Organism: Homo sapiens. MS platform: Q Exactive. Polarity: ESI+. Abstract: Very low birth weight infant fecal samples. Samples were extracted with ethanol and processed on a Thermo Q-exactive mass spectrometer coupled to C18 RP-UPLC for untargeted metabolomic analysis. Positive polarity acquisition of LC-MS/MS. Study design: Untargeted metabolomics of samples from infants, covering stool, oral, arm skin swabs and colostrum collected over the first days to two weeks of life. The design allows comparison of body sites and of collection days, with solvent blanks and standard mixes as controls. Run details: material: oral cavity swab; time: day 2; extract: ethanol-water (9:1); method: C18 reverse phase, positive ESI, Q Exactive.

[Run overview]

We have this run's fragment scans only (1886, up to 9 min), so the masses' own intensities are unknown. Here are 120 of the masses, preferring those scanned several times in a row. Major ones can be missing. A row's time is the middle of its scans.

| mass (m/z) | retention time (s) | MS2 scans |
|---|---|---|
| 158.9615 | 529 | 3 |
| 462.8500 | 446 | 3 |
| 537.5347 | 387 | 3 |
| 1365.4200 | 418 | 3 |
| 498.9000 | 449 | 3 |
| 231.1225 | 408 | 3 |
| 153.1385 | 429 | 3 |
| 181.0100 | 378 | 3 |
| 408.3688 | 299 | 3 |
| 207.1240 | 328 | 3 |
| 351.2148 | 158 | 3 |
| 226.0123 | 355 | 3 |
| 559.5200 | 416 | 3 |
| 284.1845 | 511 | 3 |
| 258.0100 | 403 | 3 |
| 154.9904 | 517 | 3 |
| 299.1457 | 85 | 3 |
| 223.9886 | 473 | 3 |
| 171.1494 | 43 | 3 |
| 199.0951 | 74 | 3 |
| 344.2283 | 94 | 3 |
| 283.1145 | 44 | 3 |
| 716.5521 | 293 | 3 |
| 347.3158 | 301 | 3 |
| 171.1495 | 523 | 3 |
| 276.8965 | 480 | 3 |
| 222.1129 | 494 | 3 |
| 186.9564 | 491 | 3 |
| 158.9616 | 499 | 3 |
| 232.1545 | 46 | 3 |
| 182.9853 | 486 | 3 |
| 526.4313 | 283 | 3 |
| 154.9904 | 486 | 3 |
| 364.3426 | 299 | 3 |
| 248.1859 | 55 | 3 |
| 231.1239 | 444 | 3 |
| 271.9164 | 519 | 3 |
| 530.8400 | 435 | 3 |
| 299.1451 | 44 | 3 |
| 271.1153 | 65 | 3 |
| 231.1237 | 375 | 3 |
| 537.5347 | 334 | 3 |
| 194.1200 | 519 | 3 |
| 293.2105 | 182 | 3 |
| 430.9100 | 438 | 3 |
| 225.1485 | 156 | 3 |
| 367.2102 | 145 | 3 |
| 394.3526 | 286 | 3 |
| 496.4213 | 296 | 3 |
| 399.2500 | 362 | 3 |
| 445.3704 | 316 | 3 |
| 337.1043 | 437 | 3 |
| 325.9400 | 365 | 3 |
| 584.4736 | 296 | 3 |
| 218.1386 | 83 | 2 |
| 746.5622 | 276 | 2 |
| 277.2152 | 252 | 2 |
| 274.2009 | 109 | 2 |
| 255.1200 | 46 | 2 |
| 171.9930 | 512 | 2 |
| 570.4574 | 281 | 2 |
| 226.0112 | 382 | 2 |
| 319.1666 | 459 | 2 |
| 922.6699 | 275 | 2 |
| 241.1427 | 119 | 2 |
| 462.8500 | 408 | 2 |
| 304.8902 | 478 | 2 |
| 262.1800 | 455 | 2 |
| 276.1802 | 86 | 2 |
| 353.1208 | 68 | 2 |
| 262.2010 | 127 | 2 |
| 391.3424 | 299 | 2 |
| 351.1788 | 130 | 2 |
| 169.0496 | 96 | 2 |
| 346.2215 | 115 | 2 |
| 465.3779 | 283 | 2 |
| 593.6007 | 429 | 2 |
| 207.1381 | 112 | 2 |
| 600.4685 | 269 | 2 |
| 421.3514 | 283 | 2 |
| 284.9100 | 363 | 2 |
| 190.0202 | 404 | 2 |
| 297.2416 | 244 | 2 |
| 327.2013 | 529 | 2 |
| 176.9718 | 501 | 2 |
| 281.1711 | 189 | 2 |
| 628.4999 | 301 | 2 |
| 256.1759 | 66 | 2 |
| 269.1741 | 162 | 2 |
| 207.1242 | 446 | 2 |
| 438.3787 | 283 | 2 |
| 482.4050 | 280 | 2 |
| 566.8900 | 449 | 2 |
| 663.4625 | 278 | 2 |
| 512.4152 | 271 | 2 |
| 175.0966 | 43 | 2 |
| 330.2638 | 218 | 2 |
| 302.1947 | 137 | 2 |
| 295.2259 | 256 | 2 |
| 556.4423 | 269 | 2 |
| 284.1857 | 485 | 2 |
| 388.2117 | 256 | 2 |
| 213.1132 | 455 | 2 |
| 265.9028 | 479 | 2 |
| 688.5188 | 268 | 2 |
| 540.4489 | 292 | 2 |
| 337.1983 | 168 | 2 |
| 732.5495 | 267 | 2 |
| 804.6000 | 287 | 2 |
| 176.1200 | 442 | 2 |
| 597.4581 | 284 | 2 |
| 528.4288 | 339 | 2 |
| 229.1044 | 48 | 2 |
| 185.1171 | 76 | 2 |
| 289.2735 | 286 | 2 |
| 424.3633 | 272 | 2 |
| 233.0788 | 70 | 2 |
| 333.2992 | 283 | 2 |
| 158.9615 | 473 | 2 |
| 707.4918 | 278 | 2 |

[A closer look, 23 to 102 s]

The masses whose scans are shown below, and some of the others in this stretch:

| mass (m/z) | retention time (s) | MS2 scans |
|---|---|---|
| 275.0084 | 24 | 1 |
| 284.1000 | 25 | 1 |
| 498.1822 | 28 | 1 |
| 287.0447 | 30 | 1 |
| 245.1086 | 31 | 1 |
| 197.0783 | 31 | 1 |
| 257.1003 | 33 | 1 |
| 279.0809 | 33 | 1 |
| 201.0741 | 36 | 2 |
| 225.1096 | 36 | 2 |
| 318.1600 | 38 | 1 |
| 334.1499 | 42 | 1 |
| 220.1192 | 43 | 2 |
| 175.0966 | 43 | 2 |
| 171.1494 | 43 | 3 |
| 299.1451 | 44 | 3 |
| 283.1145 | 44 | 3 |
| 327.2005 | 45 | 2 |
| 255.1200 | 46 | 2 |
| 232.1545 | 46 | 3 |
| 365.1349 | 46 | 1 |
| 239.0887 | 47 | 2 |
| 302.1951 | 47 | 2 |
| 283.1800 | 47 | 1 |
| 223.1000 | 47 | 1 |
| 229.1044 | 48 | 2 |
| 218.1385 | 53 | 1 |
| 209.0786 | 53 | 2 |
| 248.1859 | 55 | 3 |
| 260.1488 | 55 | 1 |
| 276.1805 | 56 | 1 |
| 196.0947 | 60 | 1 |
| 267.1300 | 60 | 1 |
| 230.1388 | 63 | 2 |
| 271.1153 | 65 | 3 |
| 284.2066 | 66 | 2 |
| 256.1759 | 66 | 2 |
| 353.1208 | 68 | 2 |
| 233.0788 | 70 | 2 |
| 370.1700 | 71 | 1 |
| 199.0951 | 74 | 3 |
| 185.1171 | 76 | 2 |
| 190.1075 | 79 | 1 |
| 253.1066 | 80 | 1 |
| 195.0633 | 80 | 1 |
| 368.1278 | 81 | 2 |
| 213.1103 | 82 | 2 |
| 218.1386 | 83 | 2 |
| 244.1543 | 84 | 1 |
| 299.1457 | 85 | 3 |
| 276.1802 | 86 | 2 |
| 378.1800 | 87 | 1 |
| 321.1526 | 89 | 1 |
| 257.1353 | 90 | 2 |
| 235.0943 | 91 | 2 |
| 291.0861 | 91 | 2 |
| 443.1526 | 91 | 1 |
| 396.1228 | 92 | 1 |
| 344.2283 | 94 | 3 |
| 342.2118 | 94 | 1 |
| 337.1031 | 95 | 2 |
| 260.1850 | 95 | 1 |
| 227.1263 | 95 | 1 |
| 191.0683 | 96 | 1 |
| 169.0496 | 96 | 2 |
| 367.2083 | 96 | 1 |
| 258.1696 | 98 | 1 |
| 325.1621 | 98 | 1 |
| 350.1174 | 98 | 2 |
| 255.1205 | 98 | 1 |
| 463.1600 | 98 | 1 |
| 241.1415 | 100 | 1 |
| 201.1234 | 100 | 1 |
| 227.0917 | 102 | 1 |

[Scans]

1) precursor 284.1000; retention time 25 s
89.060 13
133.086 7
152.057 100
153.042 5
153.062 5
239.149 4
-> [M+H]+ of C10H13N5O5; a weak lead is Guanosine, Nc1nc2c(ncn2C2OC(CO)C(O)C2O)c(=O)[nH]1 or something close to it. Confidence 0.57.
Fragment ions: 153.042 = C5H5N4O2+ (loss of C5H9NO3); 152.057 = C5H6N5O+ (loss of C5H8O4); 89.060 = C4H9O2+ (loss of C6H5N5O3)
Candidates for C10H13N5O5 [M+H]+, with the chance of each: Guanosine, Nc1nc2c(ncn2C2OC(CO)C(O)C2O)c(=O)[nH]1: 0.08; O=c1[nH]c(NC2OCC(O)C(O)C2O)nc2nc[nH]c12: 0.06; Nc1nc2nc[nH]c2c(=O)n1C1OCC(O)C(O)C1O: 0.05; other: 0.81

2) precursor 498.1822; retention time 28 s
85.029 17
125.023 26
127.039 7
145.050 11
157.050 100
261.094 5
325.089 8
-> C19H32NO14+; most likely C19H28O14 as [M+NH4]+. No structure assigned. Confidence 0.98.
Fragment ions: 157.050 = C7H9O4+; 145.050 = C6H9O4+; 127.039 = C6H7O3+; 125.023 = C6H5O3+; 85.029 = C4H5O2+
Candidates for C19H28O14 [M+NH4]+, with the chance of each: COc1cc(OC2OC(COC3OC(CO)C(O)C(O)C3O)C(O)C(O)C2O)cc(O)c1O (in silico): 0.09; COc1c(O)cc(OC2OC(COC3OC(CO)C(O)C(O)C3O)C(O)C(O)C2O)cc1O (in silico): 0.04; other: 0.87

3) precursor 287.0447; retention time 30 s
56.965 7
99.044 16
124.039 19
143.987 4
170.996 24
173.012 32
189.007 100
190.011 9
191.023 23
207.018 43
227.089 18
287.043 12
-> Candidate ion formulas, none certain: C9H11N4O5S+ 0.49. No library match.

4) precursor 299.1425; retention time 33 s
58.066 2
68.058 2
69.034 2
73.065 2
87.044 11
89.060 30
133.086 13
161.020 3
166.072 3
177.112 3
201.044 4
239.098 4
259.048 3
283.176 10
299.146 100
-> Fragments with one fitting formula: 89.060 C4H9O2+, 87.044 C4H7O2+, 73.065 C4H9O+, 58.066 C3H8N+. Candidate ion formulas, none certain: C14H23N2O3S+ 0.28. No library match.

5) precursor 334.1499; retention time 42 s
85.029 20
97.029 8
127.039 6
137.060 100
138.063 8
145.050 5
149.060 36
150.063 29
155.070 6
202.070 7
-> C14H20O8, [M+NH4]+: 2-Hydroxy-4-(2-hydroxyethyl)phenyl-beta-D-glucopyranoside or an isomer (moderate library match). c1(CCO)ccc(OC2OC(CO)C(O)C(O)C2O)c(O)c1.
Fragment ions: 155.070 = C8H11O3+ (loss of C6H13NO5); 145.050 = C6H9O4+ (loss of C8H15NO4); 137.060 = C8H9O2+ (loss of C6H15NO6); 127.039 = C6H7O3+; 85.029 = C4H5O2+

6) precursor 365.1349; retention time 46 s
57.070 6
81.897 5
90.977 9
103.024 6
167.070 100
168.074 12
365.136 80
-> Ion formula C20H22NaO5+; adduct and structure open. Another ion of the same compound would help confirm this. Confidence 0.92.
Fragment ions: 365.136 = C20H22NaO5+ (precursor); 167.070 = C9H11O3+ (loss of C11H11NaO2); 57.070 = C4H9+

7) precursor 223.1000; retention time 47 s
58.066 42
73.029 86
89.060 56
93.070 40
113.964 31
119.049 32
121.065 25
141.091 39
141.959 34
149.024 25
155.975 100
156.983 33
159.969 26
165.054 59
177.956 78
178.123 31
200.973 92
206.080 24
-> Probably not a sample metabolite as such: iron adduct ion, FeC8H23O3+. Confidence 0.90.

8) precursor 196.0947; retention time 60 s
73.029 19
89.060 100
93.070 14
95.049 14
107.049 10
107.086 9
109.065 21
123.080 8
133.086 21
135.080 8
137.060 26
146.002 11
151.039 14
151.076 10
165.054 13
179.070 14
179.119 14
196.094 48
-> Ion formula C8H15NNaO3+; adduct and structure open. Another ion of the same compound would help confirm this. Confidence 0.94.
Fragment ions: 196.094 = C8H15NNaO3+ (precursor); 137.060 = C8H9O2+; 133.086 = C6H13O3+ (loss of C2H2NNa); 123.080 = C8H11O+; 109.065 = C7H9O+; 107.086 = C8H11+; 107.049 = C7H7O+; 95.049 = C6H7O+; 93.070 = C7H9+; 89.060 = C4H9O2+ (loss of C4H6NNaO); 73.029 = C3H5O2+ (loss of C5H10NNaO)

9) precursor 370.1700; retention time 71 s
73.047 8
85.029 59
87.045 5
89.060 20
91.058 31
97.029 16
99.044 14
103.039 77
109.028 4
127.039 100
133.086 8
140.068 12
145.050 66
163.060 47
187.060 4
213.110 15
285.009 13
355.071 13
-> C14H28NO10+; most likely C14H24O10 as [M+NH4]+. No structure assigned. Confidence 0.97. Likely class: Saccharolipids.
Fragment ions: 187.060 = C8H11O5+; 163.060 = C6H11O5+; 145.050 = C6H9O4+; 133.086 = C6H13O3+; 127.039 = C6H7O3+; 109.028 = C6H5O2+; 103.039 = C4H7O3+; 99.044 = C5H7O2+; 97.029 = C5H5O2+; 89.060 = C4H9O2+; 87.045 = C4H7O2+; 85.029 = C4H5O2+
Candidates for C14H24O10 [M+NH4]+, with the chance of each: CCOC1OC(COC(=O)CC(C)(O)CC(=O)O)C(O)C(O)C1O: 0.23; CCOC1OC(CO)C(OC(=O)CC(C)(O)CC(=O)O)C(O)C1O: 0.07; other: 0.70

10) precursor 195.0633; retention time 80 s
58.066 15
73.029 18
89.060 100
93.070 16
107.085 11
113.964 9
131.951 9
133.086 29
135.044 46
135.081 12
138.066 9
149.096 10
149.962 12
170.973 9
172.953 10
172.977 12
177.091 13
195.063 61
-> Ion formula C8H12NaO4+; adduct and structure open. Another ion of the same compound would help confirm this. Confidence 0.97.
Fragment ions: 195.063 = C8H12NaO4+ (precursor); 135.044 = C8H7O2+; 93.070 = C7H9+ (loss of CH3NaO4); 89.060 = C4H9O2+ (loss of C4H3NaO2); 73.029 = C3H5O2+ (loss of C5H7NaO2)

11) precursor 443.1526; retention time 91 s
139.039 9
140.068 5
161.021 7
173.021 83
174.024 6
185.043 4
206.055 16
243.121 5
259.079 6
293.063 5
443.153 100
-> C18H28NaO11+; most likely C18H28O11 as [M+Na]+. No structure assigned. Confidence 0.93.
Fragment ions: 443.153 = C18H28NaO11+ (precursor); 293.063 = C12H14NaO7+ (loss of C6H14O4); 259.079 = C9H16NaO7+ (loss of C9H12O4); 243.121 = C10H20NaO5+; 206.055 = C9H11NaO4+•; 185.043 = C6H10NaO5+; 173.021 = C8H6NaO3+; 161.021 = C7H6NaO3+; 139.039 = C7H7O3+

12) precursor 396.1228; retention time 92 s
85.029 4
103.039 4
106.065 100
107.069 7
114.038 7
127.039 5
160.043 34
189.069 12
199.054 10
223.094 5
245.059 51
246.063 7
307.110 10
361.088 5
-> C17H22N3O6S+; most likely C17H21N3O6S as [M+H]+. No structure assigned. Confidence 0.98. Likely class: Carboxylic acids and derivatives.
Fragment ions: 307.110 = C15H19N2O3S+ (loss of C2H3NO3); 245.059 = C9H13N2O4S+ (loss of C8H9NO2); 223.094 = C7H15N2O6+ (loss of C10H7NS); 160.043 = C6H10NO2S+; 127.039 = C6H7O3+; 114.038 = C5H8NS+; 106.065 = C7H8N+; 103.039 = C4H7O3+; 85.029 = C4H5O2+
Candidates for C17H21N3O6S [M+H]+, with the chance of each: CC1(C)SC(C(NC(=O)C(N)c2ccccc2)C(=O)O)N(C=O)C1C(=O)O: 0.30; CC1(C)SC(C(NC(=O)C(NC=O)c2ccccc2)C(=O)O)NC1C(=O)O (in silico): 0.06; other: 0.64

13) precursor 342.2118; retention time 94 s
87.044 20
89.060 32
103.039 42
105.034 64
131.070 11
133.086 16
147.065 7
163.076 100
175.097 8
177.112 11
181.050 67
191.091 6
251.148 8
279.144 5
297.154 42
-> C14H32NO8+; most likely C14H28O8 as [M+NH4]+. No structure assigned. Confidence 0.88.
Fragment ions: 297.154 = C12H25O8+ (loss of C2H7N); 279.144 = C12H23O7+; 251.148 = C11H23O6+ (loss of C3H9NO2); 181.050 = C9H9O4+; 177.112 = C8H17O4+ (loss of C6H15NO4); 175.097 = C8H15O4+; 163.076 = C10H11O2+; 147.065 = C6H11O4+; 133.086 = C6H13O3+; 131.070 = C6H11O3+; 105.034 = C7H5O+; 103.039 = C4H7O3+; 89.060 = C4H9O2+; 87.044 = C4H7O2+
Candidates for C14H28O8 [M+NH4]+, with the chance of each: CCOC(=O)COCCOCCOCCOCCOCCO: 0.12; other: 0.88

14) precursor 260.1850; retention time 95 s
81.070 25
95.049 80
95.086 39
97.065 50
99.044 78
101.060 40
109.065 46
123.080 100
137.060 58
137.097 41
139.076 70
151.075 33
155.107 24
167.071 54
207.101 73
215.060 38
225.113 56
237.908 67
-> C13H26NO4+; most likely C13H22O4 as [M+NH4]+. No structure assigned. A better scan would help confirm this. Confidence 0.83.
Fragment ions: 155.107 = C9H15O2+ (loss of C4H11NO2); 139.076 = C8H11O2+; 137.097 = C9H13O+; 137.060 = C8H9O2+; 123.080 = C8H11O+; 109.065 = C7H9O+; 101.060 = C5H9O2+ (loss of C8H17NO2); 99.044 = C5H7O2+ (loss of C8H19NO2); 97.065 = C6H9O+ (loss of C7H17NO3); 95.086 = C7H11+ (loss of C6H15NO4); 95.049 = C6H7O+; 81.070 = C6H9+ (loss of C7H17NO4)

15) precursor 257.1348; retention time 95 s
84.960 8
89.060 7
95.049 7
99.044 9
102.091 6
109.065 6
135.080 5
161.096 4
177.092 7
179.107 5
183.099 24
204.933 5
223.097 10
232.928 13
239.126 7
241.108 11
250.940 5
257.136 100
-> C11H22NaO5+; most likely C11H22O5 as [M+Na]+. No structure assigned. A better scan would help confirm this. Confidence 0.71.
Fragment ions: 257.136 = C11H22NaO5+ (precursor); 239.126 = C11H20NaO4+ (loss of H2O); 183.099 = C8H16NaO3+ (loss of C3H6O2); 179.107 = C11H15O2+; 161.096 = C11H13O+; 135.080 = C9H11O+; 109.065 = C7H9O+; 99.044 = C5H7O2+; 95.049 = C6H7O+; 89.060 = C4H9O2+ (loss of C7H13NaO3)

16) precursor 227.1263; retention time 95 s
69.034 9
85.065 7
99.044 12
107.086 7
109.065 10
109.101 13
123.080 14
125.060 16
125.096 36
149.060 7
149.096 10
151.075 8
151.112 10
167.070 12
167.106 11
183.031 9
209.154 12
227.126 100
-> Precursor loses C2H4O2 to 167.106. Candidate ion formulas, none certain: C12H19O4+ 0.81. Under C12H19O4+: fragment formulas: 167.106 C10H15O2+, 167.070 C9H11O3+, 151.112 C10H15O+, 151.075 C9H11O2+, 149.096 C10H13O+, 149.060 C9H9O2+, 125.096 C8H13O+, 125.060 C7H9O2+, 123.080 C8H11O+, 109.101 C8H13+, 109.065 C7H9O+, 107.086 C8H11+, 99.044 C5H7O2+, 85.065 C5H9O+, 69.034 C4H5O+. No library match.

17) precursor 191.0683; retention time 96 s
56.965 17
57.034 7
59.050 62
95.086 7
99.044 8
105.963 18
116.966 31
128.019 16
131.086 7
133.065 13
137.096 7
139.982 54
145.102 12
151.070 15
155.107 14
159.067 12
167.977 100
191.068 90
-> Best ion formula, uncertain: C9H12NaO3+. Another ion of the same compound would help confirm this. Much of the strong signal is not assigned to this ion.

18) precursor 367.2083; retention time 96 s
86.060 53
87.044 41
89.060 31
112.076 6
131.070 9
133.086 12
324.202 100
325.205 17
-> Precursor loses HNCO to 324.202. Fragments with one fitting formula: 89.060 C4H9O2+, 87.044 C4H7O2+, 86.060 C4H8NO+. Formula: undetermined. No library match.

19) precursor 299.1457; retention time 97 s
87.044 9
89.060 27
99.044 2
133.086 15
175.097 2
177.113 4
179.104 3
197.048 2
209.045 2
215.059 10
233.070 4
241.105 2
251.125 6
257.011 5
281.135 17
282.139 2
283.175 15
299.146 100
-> C13H24NaO6+; most likely C13H24O6 as [M+Na]+. No structure assigned. Confidence 0.90.
Fragment ions: 299.146 = C13H24NaO6+ (precursor); 281.135 = C13H22NaO5+ (loss of H2O); 251.125 = C12H20NaO4+ (loss of CH4O2); 241.105 = C10H18NaO5+ (loss of C3H6O); 179.104 = C9H16NaO2+ (loss of C4H8O4); 177.113 = C8H17O4+ (loss of C5H7NaO2); 175.097 = C8H15O4+ (loss of C5H9NaO2); 133.086 = C6H13O3+ (loss of C7H11NaO3); 99.044 = C5H7O2+; 89.060 = C4H9O2+; 87.044 = C4H7O2+

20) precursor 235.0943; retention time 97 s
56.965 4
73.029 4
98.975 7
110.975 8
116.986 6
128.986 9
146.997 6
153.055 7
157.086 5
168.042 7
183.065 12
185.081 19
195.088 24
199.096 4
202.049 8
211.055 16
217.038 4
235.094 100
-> Best ion formula, uncertain: C11H16NaO4+.

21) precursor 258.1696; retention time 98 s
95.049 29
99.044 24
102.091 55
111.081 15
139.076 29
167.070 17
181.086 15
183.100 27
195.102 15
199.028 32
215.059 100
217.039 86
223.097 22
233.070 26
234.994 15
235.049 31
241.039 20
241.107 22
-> Best ion formula, uncertain: C13H24NO4+. A better scan would help confirm this.

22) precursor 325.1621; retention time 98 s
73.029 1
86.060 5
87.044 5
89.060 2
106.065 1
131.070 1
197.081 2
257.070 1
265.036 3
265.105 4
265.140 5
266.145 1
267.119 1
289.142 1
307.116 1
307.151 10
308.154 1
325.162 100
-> C15H26NaO6+; most likely C15H26O6 as [M+Na]+. No structure assigned. Confidence 0.76.
Fragment ions: 325.162 = C15H26NaO6+ (precursor); 307.151 = C15H24NaO5+ (loss of H2O); 267.119 = C12H20NaO5+ (loss of C3H6O); 265.140 = C13H22NaO4+ (loss of C2H4O2); 265.105 = C12H18NaO5+ (loss of C3H8O); 197.081 = C10H13O4+; 131.070 = C6H11O3+ (loss of C9H15NaO3); 89.060 = C4H9O2+; 87.044 = C4H7O2+; 73.029 = C3H5O2+

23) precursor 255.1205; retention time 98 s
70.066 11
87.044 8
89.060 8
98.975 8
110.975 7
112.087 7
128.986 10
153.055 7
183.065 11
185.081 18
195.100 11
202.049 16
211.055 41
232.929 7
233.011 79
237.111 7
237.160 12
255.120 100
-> Precursor loses C2H4O2 to 195.100. Fragments with one fitting formula: 89.060 C4H9O2+, 87.044 C4H7O2+, 70.066 C4H8N+. Formula: undetermined. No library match.

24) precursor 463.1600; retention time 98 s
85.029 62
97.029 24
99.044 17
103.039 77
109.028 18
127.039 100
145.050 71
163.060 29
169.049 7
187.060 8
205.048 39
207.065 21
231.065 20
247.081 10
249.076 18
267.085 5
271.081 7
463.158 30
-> C21H28NaO10+; most likely C21H28O10 as [M+Na]+. No structure assigned. A better scan would help confirm this. Confidence 0.72.
Fragment ions: 463.158 = C21H28NaO10+ (precursor); 249.076 = C13H13O5+; 231.065 = C13H11O4+; 207.065 = C11H11O4+; 205.048 = C9H10NaO4+; 187.060 = C8H11O5+; 169.049 = C8H9O4+; 163.060 = C6H11O5+; 145.050 = C6H9O4+; 127.039 = C6H7O3+; 109.028 = C6H5O2+; 103.039 = C4H7O3+; 99.044 = C5H7O2+; 97.029 = C5H5O2+; 85.029 = C4H5O2+
Candidates for C21H28O10 [M+Na]+, with the chance of each: COc1cc(C(O)C(CO)Oc2c(OC)cc(C(O)C(O)CO)cc2OC)ccc1O: 0.28; other: 0.72

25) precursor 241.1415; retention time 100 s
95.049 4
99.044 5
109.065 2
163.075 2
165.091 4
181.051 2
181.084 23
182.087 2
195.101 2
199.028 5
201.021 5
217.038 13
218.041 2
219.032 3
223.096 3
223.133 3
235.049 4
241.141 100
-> Formula: undetermined. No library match.

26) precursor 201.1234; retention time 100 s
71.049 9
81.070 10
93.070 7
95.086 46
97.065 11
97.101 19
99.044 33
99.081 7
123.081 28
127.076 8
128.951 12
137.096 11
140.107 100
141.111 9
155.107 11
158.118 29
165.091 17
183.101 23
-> Ion formula C9H17N2O3+; adduct and structure open. A better scan would help confirm this. Confidence 0.98.
Fragment ions: 158.118 = C8H16NO2+ (loss of HNCO); 140.107 = C8H14NO+ (loss of CH3NO2); 127.076 = C7H11O2+ (loss of C2H6N2O); 123.081 = C8H11O+ (loss of CH6N2O2); 99.081 = C6H11O+ (loss of C3H6N2O2); 99.044 = C5H7O2+ (loss of C4H10N2O); 97.101 = C7H13+ (loss of C2H4N2O3); 97.065 = C6H9O+ (loss of C3H8N2O2); 95.086 = C7H11+ (loss of C2H6N2O3); 93.070 = C7H9+ (loss of C2H8N2O3); 81.070 = C6H9+ (loss of C3H8N2O3); 71.049 = C4H7O+ (loss of C5H10N2O2)

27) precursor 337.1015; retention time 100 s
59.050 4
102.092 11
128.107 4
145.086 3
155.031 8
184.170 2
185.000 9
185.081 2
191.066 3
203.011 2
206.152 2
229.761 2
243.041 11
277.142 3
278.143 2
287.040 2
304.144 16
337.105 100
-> Best ion formula, uncertain: C13H23KNaO6+. Another ion of the same compound would help confirm this.

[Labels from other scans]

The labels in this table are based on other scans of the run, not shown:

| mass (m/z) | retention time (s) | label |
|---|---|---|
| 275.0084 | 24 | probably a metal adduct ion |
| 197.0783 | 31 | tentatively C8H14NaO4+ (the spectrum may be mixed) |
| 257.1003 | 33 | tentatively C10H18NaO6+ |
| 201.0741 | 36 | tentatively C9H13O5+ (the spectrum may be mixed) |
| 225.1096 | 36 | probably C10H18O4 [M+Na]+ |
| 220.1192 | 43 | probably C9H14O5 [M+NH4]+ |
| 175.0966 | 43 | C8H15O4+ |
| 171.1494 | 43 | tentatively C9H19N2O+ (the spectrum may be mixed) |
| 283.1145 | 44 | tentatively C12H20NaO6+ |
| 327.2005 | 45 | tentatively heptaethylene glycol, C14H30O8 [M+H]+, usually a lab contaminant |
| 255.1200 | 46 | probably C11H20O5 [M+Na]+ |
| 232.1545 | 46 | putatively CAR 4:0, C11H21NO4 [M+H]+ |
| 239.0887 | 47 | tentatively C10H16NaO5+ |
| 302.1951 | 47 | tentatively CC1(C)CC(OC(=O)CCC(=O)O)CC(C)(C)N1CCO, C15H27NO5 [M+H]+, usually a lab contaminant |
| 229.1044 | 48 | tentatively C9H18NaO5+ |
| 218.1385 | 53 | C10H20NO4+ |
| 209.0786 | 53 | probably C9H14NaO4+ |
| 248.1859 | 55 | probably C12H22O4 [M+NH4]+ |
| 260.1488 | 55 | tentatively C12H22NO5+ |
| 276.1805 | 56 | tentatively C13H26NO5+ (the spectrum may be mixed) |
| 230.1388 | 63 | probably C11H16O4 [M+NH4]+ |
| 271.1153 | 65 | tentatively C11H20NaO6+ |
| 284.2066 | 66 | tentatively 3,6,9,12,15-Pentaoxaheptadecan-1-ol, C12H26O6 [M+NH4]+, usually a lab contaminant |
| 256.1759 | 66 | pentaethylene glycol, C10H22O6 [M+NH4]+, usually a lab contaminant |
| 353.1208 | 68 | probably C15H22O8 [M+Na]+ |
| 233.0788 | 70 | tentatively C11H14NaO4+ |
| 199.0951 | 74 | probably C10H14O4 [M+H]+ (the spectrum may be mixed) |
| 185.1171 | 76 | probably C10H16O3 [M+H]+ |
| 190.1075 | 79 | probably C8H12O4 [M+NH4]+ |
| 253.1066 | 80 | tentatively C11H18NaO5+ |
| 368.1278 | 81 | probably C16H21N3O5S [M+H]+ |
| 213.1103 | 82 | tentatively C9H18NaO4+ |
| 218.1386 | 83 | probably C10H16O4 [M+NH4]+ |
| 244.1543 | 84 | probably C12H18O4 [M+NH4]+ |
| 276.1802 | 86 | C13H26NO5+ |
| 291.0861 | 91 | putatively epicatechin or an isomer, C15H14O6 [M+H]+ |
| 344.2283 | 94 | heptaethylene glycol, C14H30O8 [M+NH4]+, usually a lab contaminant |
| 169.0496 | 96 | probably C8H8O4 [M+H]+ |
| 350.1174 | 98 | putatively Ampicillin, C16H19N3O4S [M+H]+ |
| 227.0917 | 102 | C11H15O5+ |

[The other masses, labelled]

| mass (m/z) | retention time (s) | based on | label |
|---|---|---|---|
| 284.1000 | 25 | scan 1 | tentatively Guanosine or an isomer, C10H13N5O5 [M+H]+ |
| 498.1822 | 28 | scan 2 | probably C19H28O14 [M+NH4]+ |
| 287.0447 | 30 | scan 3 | no label |
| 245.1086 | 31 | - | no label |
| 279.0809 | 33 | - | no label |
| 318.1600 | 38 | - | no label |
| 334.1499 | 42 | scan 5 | tentatively 2-Hydroxy-4-(2-hydroxyethyl)phenyl-beta-D-glucopyranoside or an isomer, C14H20O8 [M+NH4]+ |
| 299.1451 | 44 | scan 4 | no label |
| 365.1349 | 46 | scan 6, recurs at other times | probably C20H22NaO5+ (perhaps background, or a peak's tail) |
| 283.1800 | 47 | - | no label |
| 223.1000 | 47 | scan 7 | probably an iron adduct ion |
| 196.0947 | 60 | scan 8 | probably C8H15NNaO3+ |
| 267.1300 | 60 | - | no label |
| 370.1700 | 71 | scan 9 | probably C14H24O10 [M+NH4]+ |
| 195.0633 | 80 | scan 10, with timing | probably [M+Na]+ of the molecule that gives 190.1075 (C8H12O4) |
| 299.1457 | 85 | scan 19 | probably C13H24O6 [M+Na]+ |
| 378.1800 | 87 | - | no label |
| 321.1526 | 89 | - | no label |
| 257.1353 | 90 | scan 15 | probably C11H22O5 [M+Na]+ |
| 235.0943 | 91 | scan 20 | tentatively C11H16NaO4+ |
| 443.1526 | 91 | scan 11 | probably C18H28O11 [M+Na]+ |
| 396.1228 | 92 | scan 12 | probably C17H21N3O6S [M+H]+ |
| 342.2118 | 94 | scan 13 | probably C14H28O8 [M+NH4]+ |
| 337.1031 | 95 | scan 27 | tentatively C13H23KNaO6+ |
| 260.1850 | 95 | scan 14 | probably C13H22O4 [M+NH4]+ |
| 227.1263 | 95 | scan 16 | no label |
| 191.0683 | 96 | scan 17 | tentatively C9H12NaO3+ (the spectrum may be mixed) |
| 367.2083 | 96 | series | likely a PEG-type polymer or detergent, one of a series 44.026 Da apart in neutral mass |
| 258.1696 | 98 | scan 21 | tentatively C13H24NO4+ |
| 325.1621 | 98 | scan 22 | probably C15H26O6 [M+Na]+ |
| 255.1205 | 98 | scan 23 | no label |
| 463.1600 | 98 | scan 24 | probably C21H28O10 [M+Na]+ |
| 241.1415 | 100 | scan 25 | no label |
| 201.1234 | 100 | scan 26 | probably C9H17N2O3+ |

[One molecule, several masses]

- At 79 s, 2 masses probably come from one molecule, C8H12O4: 190.1075 [M+NH4]+ and 195.0633 [M+Na]+.